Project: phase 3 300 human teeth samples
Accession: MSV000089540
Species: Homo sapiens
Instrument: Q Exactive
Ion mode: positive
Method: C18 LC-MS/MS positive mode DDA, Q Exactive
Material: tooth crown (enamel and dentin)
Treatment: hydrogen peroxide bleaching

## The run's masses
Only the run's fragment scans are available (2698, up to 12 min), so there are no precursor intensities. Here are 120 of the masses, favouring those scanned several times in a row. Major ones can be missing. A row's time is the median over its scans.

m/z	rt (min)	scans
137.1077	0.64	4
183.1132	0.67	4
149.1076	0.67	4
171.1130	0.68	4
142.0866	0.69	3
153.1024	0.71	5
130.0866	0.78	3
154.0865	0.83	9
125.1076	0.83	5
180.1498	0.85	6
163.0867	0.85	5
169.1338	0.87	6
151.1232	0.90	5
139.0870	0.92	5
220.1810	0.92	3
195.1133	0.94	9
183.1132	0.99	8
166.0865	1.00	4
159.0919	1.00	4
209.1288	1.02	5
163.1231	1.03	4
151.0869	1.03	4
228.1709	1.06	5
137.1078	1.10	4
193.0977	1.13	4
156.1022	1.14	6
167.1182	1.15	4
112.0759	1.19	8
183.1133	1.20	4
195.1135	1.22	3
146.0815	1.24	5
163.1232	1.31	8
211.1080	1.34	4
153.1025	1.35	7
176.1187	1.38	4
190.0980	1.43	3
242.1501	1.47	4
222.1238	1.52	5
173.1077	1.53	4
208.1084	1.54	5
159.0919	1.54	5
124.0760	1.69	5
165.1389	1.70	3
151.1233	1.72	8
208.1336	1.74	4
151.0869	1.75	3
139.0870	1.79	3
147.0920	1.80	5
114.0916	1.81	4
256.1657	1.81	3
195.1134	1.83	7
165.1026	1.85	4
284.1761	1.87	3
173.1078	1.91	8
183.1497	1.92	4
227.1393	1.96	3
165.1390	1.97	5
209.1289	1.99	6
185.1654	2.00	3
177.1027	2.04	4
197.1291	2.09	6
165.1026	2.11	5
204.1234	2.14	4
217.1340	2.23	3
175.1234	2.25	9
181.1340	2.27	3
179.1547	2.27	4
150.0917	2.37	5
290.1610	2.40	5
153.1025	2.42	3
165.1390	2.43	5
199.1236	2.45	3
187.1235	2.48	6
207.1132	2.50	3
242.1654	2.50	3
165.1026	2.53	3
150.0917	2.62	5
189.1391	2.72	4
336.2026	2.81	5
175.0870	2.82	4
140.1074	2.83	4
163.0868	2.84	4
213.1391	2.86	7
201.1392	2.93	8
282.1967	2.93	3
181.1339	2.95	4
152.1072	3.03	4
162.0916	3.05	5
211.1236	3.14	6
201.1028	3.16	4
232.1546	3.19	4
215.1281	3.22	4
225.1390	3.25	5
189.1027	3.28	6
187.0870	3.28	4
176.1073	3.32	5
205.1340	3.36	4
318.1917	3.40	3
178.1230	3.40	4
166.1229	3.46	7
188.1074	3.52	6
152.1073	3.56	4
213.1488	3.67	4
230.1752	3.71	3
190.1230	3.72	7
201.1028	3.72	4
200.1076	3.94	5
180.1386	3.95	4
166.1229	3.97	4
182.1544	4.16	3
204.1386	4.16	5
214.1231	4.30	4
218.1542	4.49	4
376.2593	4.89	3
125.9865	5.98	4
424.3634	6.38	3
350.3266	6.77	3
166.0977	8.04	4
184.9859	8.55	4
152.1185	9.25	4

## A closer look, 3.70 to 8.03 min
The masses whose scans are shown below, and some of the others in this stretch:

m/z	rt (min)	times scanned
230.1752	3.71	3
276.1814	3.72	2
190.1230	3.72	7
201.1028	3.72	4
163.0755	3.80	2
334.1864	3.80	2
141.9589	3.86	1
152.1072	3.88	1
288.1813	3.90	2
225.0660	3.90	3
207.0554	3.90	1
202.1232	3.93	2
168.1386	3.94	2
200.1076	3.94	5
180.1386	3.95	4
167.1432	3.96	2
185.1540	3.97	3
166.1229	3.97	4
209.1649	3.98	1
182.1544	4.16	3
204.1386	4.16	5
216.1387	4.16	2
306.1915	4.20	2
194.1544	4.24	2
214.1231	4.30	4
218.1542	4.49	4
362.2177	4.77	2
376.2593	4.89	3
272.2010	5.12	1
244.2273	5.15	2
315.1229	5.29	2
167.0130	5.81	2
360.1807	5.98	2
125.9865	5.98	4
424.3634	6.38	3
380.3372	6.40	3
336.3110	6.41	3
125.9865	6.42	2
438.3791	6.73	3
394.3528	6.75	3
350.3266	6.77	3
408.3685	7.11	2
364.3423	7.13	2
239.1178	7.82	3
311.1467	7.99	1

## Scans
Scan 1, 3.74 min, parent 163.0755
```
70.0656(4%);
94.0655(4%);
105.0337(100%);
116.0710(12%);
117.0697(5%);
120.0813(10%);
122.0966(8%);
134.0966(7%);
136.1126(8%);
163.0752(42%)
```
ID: No confident formula. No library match.

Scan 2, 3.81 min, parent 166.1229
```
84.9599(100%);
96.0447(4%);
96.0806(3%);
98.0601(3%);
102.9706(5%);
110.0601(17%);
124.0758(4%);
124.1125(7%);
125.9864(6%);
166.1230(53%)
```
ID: Ion formula probably C10H16NO+. Much of the strong signal is not assigned to this ion.

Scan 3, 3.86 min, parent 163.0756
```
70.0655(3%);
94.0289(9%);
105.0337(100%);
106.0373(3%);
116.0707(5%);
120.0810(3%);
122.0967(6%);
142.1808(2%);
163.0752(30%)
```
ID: Ion C10H11O2+, likely [M+H]+ of C10H10O2; structure open. A better scan would help confirm this.
Structure candidates for C10H10O2 [M+H]+, most likely first: Allyl benzoate, C=CCOC(=O)c1ccccc1, p=23%; 1-(7-methoxycyclohepta-1,3,4,6-tetraen-1-yl)ethanone, COC1=CC=C=CC=C1C(C)=O, p=10%; 3-methyl-2,4-benzodioxepine, CC1OC=c2ccccc2=CO1, p=6%; other, p=61%
Fragment ions: m/z 105.0337 C7H5O+; m/z 163.0752 C10H11O2+ (precursor)

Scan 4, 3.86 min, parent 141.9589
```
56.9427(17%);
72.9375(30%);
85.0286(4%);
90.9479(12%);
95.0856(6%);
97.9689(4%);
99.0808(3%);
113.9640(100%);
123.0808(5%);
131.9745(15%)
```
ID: Likely inorganic or metal-containing ion.

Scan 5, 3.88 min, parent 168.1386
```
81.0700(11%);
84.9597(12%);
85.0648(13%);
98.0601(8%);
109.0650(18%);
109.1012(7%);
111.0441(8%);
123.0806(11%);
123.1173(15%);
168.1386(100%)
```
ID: Ion C10H18NO+, likely [M+H]+ of C10H17NO; structure open.
Fragment ions: m/z 81.0700 C6H9+; m/z 85.0648 C5H9O+; m/z 98.0601 C5H8NO+; m/z 109.0650 C7H9O+; m/z 109.1012 C8H13+; m/z 123.0806 C8H11O+; m/z 123.1173 C9H15+; m/z 168.1386 C10H18NO+ (precursor)

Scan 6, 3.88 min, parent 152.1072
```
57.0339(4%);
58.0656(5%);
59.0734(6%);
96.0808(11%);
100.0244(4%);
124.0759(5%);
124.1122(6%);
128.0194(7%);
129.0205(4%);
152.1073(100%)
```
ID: Ion formula probably C9H14NO+.
Fragment ions: m/z 57.0339 C3H5O+; m/z 58.0656 C3H8N+; m/z 96.0808 C6H10N+; m/z 124.0759 C7H10NO+; m/z 124.1122 C8H14N+; m/z 152.1073 C9H14NO+ (precursor)

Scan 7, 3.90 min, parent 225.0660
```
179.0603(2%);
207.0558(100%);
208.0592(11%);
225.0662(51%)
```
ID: C13H8N2O2, seen as [M+H]+; assigned to phenazine-1-carboxylic acid, O=C(O)c1cccc2nc3ccccc3nc12. Likely class: Diazanaphthalenes.
Structure candidates for C13H8N2O2 [M+H]+, most likely first: phenazine-1-carboxylic acid, O=C(O)c1cccc2nc3ccccc3nc12, p=95%; other, p=5%
Fragment ions: m/z 207.0558 C13H7N2O+; m/z 225.0662 C13H9N2O2+ (precursor)

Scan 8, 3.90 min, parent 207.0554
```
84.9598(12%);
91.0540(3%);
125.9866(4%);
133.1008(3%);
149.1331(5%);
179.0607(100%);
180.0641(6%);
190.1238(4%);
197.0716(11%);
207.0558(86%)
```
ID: Elutes with scan 7, and the two masses fit one molecule, C13H8N2O2, as [M+H]+ there and [M+H-H2O]+ here. The ion is then C13H7N2O+.
Fragment ions: m/z 179.0607 C12H7N2+; m/z 207.0558 C13H7N2O+ (precursor)

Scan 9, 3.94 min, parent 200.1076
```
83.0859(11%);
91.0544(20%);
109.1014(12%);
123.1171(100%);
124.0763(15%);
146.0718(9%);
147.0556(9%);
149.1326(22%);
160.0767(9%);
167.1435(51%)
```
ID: The ion is C13H14NO+. A better scan would help confirm this. Much of the strong signal is not assigned to this ion.

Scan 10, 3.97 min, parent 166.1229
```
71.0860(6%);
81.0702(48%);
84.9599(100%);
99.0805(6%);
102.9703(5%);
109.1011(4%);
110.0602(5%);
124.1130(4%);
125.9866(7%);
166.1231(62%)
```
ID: Ion formula probably C10H16NO+.

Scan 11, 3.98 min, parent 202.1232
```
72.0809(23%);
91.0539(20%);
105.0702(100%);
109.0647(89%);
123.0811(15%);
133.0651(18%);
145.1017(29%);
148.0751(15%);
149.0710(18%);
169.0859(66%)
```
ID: Ion formula probably C13H16NO+.
Fragment ions: m/z 72.0809 C4H10N+; m/z 91.0539 C7H7+; m/z 105.0702 C8H9+; m/z 109.0647 C7H9O+; m/z 123.0811 C8H11O+; m/z 133.0651 C9H9O+; m/z 145.1017 C11H13+; m/z 148.0751 C9H10NO+

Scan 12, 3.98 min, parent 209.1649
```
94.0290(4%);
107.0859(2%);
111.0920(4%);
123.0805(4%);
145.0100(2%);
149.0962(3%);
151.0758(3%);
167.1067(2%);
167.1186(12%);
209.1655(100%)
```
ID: Ion formula probably C12H21N2O+.
Structure candidates for C12H20N2O [M+H]+, most likely first: CC(C)C12CN3CN(CC(C)(C3)C1=O)C2 (in silico), p=8%; 6,6-dimethyl-3-propyl-3a,5,7,7a-tetrahydro-1H-indazol-4-one, CCCC1=NNC2CC(C)(C)CC(=O)C12, p=4%; other, p=88%
Fragment ions: m/z 94.0290 C5H4NO+; m/z 107.0859 C8H11+; m/z 111.0920 C6H11N2+; m/z 123.0805 C8H11O+; m/z 149.0962 C10H13O+; m/z 167.1186 C9H15N2O+; m/z 209.1655 C12H21N2O+ (precursor)

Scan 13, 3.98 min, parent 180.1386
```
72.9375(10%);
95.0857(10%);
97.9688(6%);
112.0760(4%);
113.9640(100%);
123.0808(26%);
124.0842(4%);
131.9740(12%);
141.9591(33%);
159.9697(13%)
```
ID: Ion formula probably C11H18NO+. Much of the strong signal is not assigned to this ion.

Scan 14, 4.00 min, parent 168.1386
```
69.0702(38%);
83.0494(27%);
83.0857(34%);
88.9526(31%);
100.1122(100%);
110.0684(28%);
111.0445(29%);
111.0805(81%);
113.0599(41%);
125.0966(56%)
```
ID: The ion is C10H18NO+.
Fragment ions: m/z 69.0702 C5H9+; m/z 83.0494 C5H7O+; m/z 83.0857 C6H11+; m/z 100.1122 C6H14N+; m/z 111.0805 C7H11O+; m/z 125.0966 C8H13O+

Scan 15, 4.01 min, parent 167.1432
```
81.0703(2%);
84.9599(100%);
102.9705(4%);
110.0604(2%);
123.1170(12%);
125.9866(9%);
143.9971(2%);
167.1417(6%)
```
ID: The ion is C11H19O+. Much of the strong signal is not assigned to this ion.

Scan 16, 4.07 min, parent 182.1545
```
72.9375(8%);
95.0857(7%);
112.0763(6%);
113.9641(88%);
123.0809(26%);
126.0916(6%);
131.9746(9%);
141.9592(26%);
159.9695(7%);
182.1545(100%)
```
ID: Ion formula probably C11H20NO+.

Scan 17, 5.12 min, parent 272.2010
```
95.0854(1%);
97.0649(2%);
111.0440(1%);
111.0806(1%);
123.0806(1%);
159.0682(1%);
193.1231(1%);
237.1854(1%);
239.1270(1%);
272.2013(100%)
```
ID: Ion formula probably C18H26NO+.
Fragment ions: m/z 95.0854 C7H11+; m/z 97.0649 C6H9O+; m/z 111.0806 C7H11O+; m/z 123.0806 C8H11O+; m/z 159.0682 C10H9NO+•; m/z 272.2013 C18H26NO+ (precursor)

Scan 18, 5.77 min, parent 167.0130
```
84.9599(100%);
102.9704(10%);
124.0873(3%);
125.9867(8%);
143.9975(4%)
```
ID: Likely inorganic or metal-containing ion.

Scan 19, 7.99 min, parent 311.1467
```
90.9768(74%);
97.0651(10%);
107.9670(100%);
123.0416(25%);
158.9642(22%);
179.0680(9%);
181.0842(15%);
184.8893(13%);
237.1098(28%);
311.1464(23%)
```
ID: Ion formula probably C12H19N6O4+. This ion alone may not settle the call. Much of the strong signal is not assigned to this ion.

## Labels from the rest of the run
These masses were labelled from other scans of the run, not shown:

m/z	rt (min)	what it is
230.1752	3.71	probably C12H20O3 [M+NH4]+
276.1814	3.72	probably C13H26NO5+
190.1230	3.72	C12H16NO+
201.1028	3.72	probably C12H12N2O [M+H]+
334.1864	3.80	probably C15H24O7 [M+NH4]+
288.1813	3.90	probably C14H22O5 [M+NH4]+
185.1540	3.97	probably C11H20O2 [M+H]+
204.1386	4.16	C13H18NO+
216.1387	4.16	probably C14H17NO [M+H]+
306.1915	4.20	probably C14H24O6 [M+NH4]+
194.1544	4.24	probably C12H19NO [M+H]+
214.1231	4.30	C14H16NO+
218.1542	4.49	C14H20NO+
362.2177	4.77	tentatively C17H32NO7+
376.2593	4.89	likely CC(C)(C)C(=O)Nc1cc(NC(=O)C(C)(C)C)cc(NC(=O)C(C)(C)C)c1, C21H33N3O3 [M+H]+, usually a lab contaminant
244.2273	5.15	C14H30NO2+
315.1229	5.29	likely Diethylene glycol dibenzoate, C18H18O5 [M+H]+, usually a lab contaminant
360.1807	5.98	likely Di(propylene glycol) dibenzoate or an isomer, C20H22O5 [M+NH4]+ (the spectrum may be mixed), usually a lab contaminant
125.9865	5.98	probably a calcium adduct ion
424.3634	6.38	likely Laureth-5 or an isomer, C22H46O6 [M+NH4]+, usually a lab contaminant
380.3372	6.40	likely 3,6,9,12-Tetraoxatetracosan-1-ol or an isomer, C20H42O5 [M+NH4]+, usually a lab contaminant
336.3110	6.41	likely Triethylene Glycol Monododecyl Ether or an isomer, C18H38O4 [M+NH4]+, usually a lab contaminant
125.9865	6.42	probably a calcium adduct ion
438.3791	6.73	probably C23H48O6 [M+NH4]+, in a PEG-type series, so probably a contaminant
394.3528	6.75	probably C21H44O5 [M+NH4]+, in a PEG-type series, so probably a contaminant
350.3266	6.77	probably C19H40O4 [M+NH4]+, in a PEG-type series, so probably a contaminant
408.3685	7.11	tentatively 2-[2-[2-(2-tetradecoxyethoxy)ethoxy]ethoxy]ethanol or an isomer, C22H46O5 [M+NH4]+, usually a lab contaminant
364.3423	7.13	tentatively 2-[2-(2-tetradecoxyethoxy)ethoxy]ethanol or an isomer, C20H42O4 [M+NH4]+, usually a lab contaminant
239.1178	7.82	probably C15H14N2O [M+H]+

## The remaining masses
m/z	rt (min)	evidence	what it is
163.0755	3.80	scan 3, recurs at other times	probably C10H10O2 [M+H]+ (perhaps background, or a peak's tail)
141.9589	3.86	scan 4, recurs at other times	probably an inorganic or metal-containing ion (perhaps background, or a peak's tail)
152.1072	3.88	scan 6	tentatively C9H14NO+
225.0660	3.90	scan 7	phenazine-1-carboxylic acid, C13H8N2O2 [M+H]+
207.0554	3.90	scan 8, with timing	probably [M+H-H2O]+ of the molecule that gives 225.0660 (phenazine-1-carboxylic acid)
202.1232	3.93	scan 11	tentatively C13H16NO+
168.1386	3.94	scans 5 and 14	probably C10H17NO [M+H]+
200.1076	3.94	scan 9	probably C13H14NO+ (the spectrum may be mixed)
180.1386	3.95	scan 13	tentatively C11H18NO+ (the spectrum may be mixed)
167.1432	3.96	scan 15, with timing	probably [M+H-H2O]+ of the molecule that gives 185.1540 (C11H20O2)
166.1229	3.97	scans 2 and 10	tentatively C10H16NO+ (the spectrum may be mixed)
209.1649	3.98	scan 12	tentatively C12H21N2O+
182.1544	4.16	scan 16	tentatively C11H20NO+
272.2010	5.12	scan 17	tentatively C18H26NO+
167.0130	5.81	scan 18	probably an inorganic or metal-containing ion
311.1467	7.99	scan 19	tentatively C12H19N6O4+ (the spectrum may be mixed)

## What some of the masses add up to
- At 3.90 min, 2 masses probably come from one molecule, phenazine-1-carboxylic acid (C13H8N2O2): 225.0660 [M+H]+ and 207.0554 [M+H-H2O]+.
- At 3.97 min, 2 masses probably come from one molecule, C11H20O2: 185.1540 [M+H]+ and 167.1432 [M+H-H2O]+.